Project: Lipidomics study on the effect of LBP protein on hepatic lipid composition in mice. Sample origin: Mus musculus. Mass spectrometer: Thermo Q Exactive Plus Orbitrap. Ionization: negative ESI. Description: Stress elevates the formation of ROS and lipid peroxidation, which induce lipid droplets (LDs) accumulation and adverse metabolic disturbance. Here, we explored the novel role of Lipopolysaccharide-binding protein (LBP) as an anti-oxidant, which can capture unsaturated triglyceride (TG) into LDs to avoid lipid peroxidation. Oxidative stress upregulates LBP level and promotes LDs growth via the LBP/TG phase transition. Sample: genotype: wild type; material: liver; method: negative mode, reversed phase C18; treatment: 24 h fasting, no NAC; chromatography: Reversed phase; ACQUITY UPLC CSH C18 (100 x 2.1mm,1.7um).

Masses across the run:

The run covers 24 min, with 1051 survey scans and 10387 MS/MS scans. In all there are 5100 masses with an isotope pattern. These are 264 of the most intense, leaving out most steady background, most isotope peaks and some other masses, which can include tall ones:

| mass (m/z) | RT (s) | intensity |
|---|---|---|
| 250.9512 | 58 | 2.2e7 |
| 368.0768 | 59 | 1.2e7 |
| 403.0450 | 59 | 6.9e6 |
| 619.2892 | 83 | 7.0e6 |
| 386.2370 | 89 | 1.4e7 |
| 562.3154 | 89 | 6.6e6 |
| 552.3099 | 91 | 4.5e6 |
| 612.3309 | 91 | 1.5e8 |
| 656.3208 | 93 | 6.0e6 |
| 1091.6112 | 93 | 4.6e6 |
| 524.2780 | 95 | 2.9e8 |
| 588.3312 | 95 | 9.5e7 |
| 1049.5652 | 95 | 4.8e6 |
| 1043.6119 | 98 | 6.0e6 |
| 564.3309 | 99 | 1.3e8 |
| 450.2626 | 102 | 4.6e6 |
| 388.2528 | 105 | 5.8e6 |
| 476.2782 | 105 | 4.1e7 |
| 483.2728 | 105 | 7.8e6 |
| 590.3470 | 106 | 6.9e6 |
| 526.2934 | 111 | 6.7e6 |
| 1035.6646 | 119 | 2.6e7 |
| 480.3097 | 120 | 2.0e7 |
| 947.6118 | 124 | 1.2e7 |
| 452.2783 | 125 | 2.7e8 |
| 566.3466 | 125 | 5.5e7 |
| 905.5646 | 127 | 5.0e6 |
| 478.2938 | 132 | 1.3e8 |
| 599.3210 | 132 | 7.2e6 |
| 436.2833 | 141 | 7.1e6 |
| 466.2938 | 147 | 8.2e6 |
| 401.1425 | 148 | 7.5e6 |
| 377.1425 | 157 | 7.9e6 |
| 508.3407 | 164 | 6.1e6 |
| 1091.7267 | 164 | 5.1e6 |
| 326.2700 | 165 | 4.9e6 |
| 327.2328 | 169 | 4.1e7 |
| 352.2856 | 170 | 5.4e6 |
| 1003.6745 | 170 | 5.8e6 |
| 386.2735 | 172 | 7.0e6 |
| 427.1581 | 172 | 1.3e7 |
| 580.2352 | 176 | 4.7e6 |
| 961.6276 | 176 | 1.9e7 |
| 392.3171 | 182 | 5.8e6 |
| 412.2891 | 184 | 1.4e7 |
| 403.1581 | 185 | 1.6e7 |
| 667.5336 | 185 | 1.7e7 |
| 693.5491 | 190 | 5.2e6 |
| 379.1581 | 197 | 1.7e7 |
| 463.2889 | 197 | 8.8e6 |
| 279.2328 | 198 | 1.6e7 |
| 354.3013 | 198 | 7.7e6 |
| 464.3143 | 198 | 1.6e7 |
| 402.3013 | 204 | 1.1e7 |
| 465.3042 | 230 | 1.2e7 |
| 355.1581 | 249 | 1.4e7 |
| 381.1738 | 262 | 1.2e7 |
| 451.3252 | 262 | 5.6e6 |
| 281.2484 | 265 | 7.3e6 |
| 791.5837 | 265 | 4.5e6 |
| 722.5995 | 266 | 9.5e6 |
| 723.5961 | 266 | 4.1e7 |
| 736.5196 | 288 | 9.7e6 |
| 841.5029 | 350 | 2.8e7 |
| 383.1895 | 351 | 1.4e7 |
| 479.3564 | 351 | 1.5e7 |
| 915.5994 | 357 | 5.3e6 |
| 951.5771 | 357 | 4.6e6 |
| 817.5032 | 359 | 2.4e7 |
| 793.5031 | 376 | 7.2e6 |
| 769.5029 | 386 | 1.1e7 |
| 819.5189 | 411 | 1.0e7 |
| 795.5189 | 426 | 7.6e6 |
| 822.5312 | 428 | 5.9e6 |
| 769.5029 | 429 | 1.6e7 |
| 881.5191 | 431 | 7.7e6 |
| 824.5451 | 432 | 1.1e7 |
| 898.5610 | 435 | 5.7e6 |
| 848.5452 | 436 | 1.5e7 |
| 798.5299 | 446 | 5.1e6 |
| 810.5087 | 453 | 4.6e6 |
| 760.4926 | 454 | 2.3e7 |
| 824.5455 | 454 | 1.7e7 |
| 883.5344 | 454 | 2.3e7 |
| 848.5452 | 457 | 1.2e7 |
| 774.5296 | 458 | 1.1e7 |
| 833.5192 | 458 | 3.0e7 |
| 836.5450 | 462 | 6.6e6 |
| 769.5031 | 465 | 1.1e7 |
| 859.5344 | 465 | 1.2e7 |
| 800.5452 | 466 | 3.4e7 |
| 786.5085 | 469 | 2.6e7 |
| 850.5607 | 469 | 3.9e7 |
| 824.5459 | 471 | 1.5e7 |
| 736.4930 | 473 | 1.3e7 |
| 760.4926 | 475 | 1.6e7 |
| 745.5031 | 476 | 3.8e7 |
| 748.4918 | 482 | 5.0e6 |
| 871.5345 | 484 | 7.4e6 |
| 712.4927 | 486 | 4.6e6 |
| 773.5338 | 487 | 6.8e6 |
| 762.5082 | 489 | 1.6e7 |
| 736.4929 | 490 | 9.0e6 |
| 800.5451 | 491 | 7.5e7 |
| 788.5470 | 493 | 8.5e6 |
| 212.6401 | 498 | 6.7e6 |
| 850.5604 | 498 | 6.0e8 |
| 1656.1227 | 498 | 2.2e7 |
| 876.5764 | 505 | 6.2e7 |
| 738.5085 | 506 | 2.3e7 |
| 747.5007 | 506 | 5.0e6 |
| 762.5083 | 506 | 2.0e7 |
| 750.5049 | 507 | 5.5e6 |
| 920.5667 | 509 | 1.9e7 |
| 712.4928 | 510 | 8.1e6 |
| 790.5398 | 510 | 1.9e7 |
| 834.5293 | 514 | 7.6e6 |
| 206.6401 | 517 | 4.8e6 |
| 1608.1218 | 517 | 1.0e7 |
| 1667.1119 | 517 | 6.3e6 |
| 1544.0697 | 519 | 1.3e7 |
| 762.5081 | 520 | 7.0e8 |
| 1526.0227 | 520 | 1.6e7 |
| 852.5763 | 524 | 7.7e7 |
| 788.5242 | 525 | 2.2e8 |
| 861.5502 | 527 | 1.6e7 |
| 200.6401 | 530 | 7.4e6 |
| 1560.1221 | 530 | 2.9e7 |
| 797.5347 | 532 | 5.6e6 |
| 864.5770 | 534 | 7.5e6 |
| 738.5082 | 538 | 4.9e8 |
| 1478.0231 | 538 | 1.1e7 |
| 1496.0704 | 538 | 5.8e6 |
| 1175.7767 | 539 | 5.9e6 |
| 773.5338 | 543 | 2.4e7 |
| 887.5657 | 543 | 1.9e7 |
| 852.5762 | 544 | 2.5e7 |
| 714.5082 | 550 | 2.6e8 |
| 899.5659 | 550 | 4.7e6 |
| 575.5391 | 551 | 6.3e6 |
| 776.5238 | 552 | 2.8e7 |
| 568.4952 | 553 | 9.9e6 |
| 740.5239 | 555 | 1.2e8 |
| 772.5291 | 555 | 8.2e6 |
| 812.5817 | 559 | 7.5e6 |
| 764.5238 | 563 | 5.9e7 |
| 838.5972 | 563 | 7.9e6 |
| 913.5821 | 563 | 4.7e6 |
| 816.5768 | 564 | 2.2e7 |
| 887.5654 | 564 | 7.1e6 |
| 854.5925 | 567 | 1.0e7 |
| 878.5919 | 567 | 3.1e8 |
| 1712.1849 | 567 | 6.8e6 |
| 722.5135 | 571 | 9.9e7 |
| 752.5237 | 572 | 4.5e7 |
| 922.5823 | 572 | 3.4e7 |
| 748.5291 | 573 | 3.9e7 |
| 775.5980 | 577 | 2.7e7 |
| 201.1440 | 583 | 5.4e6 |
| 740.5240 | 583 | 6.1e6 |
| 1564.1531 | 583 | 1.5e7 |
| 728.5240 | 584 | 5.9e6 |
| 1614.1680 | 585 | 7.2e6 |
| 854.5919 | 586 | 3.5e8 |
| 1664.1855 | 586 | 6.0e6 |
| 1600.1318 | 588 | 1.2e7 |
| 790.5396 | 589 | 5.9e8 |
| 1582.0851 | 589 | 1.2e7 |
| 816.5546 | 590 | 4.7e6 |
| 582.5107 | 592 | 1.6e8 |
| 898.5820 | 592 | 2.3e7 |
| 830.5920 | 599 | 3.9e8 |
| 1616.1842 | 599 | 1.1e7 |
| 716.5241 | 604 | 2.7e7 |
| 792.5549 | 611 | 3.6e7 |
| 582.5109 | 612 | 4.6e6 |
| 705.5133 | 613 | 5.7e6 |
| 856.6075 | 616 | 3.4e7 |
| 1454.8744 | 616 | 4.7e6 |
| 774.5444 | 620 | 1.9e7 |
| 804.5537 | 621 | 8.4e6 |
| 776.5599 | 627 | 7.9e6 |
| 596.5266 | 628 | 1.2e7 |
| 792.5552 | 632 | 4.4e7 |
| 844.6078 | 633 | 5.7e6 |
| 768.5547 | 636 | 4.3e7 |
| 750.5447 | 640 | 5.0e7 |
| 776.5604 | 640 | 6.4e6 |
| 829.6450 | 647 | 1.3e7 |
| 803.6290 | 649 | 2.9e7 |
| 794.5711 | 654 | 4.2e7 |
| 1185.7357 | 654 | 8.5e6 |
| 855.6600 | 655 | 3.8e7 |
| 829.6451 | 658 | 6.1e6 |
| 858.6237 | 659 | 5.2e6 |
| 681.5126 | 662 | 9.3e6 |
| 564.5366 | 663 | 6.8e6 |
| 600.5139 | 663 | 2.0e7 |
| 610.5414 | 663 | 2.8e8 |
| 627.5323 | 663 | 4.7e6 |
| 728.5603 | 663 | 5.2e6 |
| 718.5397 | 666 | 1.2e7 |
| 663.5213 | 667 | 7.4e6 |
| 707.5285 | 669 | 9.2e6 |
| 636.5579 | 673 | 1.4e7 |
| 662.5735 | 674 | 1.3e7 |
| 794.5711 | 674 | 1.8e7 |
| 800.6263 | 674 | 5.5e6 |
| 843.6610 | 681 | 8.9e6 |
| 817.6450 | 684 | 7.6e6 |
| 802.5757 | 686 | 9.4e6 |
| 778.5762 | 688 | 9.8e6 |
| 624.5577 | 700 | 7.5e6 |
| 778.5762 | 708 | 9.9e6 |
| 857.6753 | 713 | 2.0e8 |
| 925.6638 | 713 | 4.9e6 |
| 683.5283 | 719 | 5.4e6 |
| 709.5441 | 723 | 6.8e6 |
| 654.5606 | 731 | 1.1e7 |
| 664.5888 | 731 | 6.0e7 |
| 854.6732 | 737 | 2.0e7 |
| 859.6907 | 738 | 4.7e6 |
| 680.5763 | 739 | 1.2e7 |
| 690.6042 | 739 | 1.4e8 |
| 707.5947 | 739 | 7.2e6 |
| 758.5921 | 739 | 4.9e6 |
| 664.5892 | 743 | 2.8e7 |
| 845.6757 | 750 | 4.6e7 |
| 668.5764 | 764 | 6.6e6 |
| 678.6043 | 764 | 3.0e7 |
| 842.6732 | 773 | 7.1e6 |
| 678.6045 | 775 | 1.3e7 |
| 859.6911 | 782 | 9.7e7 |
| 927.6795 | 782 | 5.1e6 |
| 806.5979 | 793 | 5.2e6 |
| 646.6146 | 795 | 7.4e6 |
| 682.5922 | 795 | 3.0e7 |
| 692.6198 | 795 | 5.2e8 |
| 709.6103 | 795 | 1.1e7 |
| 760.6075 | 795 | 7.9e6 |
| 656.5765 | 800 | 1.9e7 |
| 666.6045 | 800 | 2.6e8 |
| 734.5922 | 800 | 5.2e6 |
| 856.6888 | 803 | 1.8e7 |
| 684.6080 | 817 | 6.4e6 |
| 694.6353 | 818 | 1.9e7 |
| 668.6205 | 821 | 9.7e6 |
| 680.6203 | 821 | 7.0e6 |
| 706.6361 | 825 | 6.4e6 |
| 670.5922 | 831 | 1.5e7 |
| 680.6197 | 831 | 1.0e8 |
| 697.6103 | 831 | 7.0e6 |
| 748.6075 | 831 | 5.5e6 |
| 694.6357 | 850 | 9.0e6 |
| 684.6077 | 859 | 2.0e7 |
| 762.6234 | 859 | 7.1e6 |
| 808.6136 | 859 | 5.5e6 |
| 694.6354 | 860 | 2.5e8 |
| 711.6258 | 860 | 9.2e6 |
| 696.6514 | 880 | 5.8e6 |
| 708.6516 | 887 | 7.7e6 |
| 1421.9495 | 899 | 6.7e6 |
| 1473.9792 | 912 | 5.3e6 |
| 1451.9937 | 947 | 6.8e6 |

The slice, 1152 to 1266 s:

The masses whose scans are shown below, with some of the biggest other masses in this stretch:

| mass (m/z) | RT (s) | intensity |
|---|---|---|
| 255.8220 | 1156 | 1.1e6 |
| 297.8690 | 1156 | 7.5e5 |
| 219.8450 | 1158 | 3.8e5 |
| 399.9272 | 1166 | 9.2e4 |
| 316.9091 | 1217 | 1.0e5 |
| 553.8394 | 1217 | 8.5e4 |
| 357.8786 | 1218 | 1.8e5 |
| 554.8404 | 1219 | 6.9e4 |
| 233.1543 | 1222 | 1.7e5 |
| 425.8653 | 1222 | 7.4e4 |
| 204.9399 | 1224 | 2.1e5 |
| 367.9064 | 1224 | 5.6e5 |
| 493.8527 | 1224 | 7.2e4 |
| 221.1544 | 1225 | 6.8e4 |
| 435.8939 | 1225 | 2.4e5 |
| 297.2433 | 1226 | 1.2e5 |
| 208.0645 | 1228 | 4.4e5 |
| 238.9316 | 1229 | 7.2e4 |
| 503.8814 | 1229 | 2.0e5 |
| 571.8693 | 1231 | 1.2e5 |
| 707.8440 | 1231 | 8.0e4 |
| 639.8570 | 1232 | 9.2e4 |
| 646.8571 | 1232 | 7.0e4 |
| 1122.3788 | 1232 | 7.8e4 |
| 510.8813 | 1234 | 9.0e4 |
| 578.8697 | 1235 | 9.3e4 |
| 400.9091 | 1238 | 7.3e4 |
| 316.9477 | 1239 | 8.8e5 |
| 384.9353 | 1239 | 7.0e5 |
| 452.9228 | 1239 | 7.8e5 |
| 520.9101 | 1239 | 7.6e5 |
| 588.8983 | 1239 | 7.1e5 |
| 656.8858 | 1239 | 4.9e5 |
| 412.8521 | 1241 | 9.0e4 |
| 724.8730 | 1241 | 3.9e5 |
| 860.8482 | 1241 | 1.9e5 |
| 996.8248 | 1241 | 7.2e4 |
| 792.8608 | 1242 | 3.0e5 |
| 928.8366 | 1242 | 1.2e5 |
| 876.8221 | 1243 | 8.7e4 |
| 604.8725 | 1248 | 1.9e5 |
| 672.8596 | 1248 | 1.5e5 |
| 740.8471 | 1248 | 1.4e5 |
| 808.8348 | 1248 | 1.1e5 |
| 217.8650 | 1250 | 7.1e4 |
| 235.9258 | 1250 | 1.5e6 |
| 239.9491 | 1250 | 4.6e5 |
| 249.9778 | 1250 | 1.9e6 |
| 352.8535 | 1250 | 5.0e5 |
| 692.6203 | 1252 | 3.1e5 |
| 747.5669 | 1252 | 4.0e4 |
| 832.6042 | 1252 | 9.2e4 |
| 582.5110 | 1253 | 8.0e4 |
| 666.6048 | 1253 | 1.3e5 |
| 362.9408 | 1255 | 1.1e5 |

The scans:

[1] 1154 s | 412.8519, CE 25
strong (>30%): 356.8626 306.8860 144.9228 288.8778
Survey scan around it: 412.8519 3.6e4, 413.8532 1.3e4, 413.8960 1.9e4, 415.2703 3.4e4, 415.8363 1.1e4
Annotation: Likely inorganic or metal-containing ion.

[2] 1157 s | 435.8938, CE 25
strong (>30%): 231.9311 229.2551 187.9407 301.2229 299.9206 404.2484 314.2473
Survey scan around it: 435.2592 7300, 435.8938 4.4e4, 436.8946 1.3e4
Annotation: Likely inorganic or metal-containing ion.

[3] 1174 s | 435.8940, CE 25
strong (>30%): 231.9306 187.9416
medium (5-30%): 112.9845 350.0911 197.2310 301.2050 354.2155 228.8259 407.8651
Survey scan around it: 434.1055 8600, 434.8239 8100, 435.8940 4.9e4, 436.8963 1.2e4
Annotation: Likely inorganic or metal-containing ion.

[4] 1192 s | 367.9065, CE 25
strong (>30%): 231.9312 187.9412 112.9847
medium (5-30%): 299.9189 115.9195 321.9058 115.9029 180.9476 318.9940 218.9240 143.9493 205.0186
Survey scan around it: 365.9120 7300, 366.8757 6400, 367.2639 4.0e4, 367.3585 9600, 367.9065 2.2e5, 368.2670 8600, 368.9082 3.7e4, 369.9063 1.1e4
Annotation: Likely inorganic or metal-containing ion.

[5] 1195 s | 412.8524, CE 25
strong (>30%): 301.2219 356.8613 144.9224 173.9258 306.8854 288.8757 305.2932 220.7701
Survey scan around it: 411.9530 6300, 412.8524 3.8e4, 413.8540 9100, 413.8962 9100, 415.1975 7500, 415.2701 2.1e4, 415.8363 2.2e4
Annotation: Likely inorganic or metal-containing ion.

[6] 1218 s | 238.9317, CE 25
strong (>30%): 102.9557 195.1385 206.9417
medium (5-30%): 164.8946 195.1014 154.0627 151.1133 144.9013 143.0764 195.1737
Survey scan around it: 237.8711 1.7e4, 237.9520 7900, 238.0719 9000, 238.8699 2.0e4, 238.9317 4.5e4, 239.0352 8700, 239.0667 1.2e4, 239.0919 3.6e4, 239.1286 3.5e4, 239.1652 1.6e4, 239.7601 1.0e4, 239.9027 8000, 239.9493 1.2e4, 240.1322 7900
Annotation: Likely inorganic or metal-containing ion. This scan alone may not settle the call. The spectrum may be mixed.

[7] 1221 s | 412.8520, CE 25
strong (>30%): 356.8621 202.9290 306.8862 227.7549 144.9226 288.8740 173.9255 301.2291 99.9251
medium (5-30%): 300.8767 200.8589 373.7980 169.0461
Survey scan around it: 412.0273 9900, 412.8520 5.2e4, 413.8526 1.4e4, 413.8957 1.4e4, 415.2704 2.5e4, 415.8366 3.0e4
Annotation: Likely inorganic or metal-containing ion.

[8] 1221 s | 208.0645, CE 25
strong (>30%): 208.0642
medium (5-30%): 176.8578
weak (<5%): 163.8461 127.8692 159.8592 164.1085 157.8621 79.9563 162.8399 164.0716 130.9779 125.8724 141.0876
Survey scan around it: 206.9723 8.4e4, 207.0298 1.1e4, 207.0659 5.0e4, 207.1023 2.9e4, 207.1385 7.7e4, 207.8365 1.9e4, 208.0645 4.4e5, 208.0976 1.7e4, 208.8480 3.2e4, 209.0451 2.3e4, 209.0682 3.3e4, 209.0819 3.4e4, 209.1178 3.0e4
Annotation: Likely inorganic or metal-containing ion.

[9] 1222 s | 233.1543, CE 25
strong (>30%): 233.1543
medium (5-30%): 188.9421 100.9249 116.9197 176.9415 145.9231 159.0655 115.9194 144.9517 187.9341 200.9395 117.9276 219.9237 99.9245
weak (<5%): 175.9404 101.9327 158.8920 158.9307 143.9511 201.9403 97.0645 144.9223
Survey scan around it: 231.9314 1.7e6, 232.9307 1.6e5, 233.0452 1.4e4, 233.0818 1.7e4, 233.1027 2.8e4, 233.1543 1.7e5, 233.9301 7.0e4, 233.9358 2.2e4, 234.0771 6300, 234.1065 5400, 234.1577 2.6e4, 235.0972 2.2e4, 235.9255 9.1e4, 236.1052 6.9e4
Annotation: Likely inorganic or metal-containing ion. The spectrum may be mixed.

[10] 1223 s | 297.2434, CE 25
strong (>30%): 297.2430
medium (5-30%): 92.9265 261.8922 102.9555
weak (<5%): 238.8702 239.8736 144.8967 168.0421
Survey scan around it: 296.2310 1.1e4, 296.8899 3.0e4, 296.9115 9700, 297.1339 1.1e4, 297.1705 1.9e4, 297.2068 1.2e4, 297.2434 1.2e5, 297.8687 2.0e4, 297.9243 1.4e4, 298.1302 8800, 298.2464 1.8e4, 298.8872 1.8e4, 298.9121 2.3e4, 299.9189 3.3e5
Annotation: Best ion formula, uncertain: C18H33O3-. This scan alone may not settle the call.

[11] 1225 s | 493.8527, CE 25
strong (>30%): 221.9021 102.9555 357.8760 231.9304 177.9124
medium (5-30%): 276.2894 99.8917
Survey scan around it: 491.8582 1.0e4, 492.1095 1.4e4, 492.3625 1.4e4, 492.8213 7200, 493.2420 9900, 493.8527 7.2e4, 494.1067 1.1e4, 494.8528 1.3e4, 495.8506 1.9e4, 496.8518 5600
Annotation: Likely inorganic or metal-containing ion.

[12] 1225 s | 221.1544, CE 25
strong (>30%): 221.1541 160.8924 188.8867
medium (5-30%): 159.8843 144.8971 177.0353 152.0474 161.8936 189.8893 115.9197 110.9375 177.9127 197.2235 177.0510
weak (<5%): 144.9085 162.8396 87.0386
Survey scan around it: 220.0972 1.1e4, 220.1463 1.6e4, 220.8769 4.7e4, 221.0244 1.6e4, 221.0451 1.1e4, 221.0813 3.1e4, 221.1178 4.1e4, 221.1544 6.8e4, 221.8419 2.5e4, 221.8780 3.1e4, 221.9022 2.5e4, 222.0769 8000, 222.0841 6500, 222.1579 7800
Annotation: Ion formula C14H21O2-; adduct and structure open. Possibly formed in the source. Much of the strong signal is not assigned to this ion. The spectrum may be mixed.

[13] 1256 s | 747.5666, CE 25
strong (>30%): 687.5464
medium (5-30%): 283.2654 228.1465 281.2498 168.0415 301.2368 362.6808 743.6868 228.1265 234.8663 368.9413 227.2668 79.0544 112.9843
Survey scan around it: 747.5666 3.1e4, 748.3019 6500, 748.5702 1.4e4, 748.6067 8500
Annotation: SM 34:1;O2, C39H79N2O6P, [M+HCOO]-; sphingomyelin by its class-specific fragments.
Peak formulas, by exact mass: 79.0544 C6H7- | 228.1265 C14H16N2O-•

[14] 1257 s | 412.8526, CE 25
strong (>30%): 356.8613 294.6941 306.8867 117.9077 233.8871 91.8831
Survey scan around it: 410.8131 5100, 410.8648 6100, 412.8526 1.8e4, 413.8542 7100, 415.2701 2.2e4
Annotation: Likely inorganic or metal-containing ion.

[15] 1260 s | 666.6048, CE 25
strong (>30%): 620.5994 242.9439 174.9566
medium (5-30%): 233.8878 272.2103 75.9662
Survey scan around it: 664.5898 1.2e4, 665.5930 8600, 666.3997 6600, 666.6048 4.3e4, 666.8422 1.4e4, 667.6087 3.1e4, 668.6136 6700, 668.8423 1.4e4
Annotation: Ion formula C41H80NO5-; adduct and structure open. Much of the strong signal is not assigned to this ion.

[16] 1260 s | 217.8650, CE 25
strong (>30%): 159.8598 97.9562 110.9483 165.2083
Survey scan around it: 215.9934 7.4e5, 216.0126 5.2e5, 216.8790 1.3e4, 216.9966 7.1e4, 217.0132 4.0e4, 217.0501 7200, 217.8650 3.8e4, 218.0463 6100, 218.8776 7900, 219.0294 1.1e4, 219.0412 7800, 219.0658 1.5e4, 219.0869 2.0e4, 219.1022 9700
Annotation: Likely inorganic or metal-containing ion.

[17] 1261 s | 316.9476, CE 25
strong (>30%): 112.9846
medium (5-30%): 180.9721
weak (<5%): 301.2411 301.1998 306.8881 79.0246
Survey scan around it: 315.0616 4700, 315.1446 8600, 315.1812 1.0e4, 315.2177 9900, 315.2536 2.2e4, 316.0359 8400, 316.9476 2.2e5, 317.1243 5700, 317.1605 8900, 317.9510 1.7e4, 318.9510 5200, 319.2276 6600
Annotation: Likely inorganic or metal-containing ion.

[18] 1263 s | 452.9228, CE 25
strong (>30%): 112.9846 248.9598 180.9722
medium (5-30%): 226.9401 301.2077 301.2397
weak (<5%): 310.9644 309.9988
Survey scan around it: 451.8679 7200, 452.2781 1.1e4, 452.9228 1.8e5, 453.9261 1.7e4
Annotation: Likely inorganic or metal-containing ion.

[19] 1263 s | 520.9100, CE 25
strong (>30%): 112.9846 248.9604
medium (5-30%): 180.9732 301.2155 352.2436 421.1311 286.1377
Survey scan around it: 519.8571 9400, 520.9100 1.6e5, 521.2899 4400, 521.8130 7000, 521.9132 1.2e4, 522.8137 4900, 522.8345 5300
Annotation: Likely inorganic or metal-containing ion.

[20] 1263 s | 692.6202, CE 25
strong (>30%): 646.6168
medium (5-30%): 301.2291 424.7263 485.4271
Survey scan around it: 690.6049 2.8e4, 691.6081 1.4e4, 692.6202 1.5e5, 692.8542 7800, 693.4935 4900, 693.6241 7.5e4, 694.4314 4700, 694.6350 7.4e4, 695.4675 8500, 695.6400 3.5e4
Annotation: Ion formula C43H82NO5-; adduct and structure open.

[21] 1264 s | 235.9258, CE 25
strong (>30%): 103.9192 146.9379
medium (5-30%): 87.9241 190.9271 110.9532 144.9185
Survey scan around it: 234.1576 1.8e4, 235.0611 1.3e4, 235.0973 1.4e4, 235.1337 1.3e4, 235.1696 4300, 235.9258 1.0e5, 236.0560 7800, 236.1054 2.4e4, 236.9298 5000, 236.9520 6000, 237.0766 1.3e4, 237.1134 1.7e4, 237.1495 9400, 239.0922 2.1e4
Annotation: Likely inorganic or metal-containing ion.

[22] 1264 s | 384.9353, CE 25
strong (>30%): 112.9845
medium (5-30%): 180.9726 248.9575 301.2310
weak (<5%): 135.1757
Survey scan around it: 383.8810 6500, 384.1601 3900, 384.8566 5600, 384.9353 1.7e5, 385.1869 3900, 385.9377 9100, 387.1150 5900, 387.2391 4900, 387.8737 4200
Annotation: Likely salt cluster ion: C6O6F9Na2-.

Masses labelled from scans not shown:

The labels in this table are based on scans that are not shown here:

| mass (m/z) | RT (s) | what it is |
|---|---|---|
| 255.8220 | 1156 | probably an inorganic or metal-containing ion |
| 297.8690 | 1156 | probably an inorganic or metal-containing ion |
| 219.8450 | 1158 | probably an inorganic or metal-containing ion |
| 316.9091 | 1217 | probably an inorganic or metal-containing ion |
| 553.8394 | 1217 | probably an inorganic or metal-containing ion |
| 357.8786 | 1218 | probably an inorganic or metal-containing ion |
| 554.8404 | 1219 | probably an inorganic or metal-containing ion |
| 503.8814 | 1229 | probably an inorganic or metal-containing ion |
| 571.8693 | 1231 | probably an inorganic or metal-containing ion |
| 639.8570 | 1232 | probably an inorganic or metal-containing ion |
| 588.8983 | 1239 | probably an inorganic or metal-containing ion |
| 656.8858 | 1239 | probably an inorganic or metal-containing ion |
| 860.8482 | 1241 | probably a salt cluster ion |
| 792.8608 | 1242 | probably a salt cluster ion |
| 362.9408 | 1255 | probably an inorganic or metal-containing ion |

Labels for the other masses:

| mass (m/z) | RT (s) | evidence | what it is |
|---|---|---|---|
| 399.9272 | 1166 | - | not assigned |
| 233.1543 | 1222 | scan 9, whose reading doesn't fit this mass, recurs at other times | not assigned (perhaps background, or a peak's tail) |
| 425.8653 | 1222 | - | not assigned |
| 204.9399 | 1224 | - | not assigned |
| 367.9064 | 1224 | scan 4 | probably an inorganic or metal-containing ion |
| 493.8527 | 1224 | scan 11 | probably an inorganic or metal-containing ion |
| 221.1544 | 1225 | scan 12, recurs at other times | probably C14H21O2- (the spectrum may be mixed) (perhaps background, or a peak's tail) |
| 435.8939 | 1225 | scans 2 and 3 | probably an inorganic or metal-containing ion |
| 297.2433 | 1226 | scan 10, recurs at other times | tentatively C18H33O3- (perhaps background, or a peak's tail) |
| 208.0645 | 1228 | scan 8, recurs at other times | probably an inorganic or metal-containing ion (perhaps background, or a peak's tail) |
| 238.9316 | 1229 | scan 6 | probably an inorganic or metal-containing ion |
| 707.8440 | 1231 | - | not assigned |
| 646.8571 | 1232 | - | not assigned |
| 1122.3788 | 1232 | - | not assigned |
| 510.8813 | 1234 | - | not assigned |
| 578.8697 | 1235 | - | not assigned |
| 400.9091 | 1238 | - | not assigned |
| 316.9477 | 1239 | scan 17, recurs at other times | probably an inorganic or metal-containing ion (perhaps background, or a peak's tail) |
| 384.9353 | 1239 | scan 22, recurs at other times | probably a salt cluster ion (perhaps background, or a peak's tail) |
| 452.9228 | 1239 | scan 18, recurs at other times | probably an inorganic or metal-containing ion (perhaps background, or a peak's tail) |
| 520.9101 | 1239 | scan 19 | probably an inorganic or metal-containing ion |
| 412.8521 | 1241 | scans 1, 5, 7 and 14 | probably an inorganic or metal-containing ion |
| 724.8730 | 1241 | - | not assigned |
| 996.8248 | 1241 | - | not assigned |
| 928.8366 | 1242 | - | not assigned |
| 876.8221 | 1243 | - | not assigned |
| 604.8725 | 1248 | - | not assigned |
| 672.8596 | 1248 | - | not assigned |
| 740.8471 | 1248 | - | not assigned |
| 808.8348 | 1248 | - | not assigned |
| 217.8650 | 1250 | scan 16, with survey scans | probably an isotope peak of 215.8681 |
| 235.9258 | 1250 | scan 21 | probably an inorganic or metal-containing ion |
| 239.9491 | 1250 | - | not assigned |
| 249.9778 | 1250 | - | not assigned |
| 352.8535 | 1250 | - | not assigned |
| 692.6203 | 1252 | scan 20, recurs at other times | probably C43H82NO5- (perhaps background, or a peak's tail) |
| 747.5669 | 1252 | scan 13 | SM 34:1;O2, C39H79N2O6P [M+HCOO]- |
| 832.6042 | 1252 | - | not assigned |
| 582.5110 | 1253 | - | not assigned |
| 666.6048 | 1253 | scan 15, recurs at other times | probably C41H80NO5- (the spectrum may be mixed) (perhaps background, or a peak's tail) |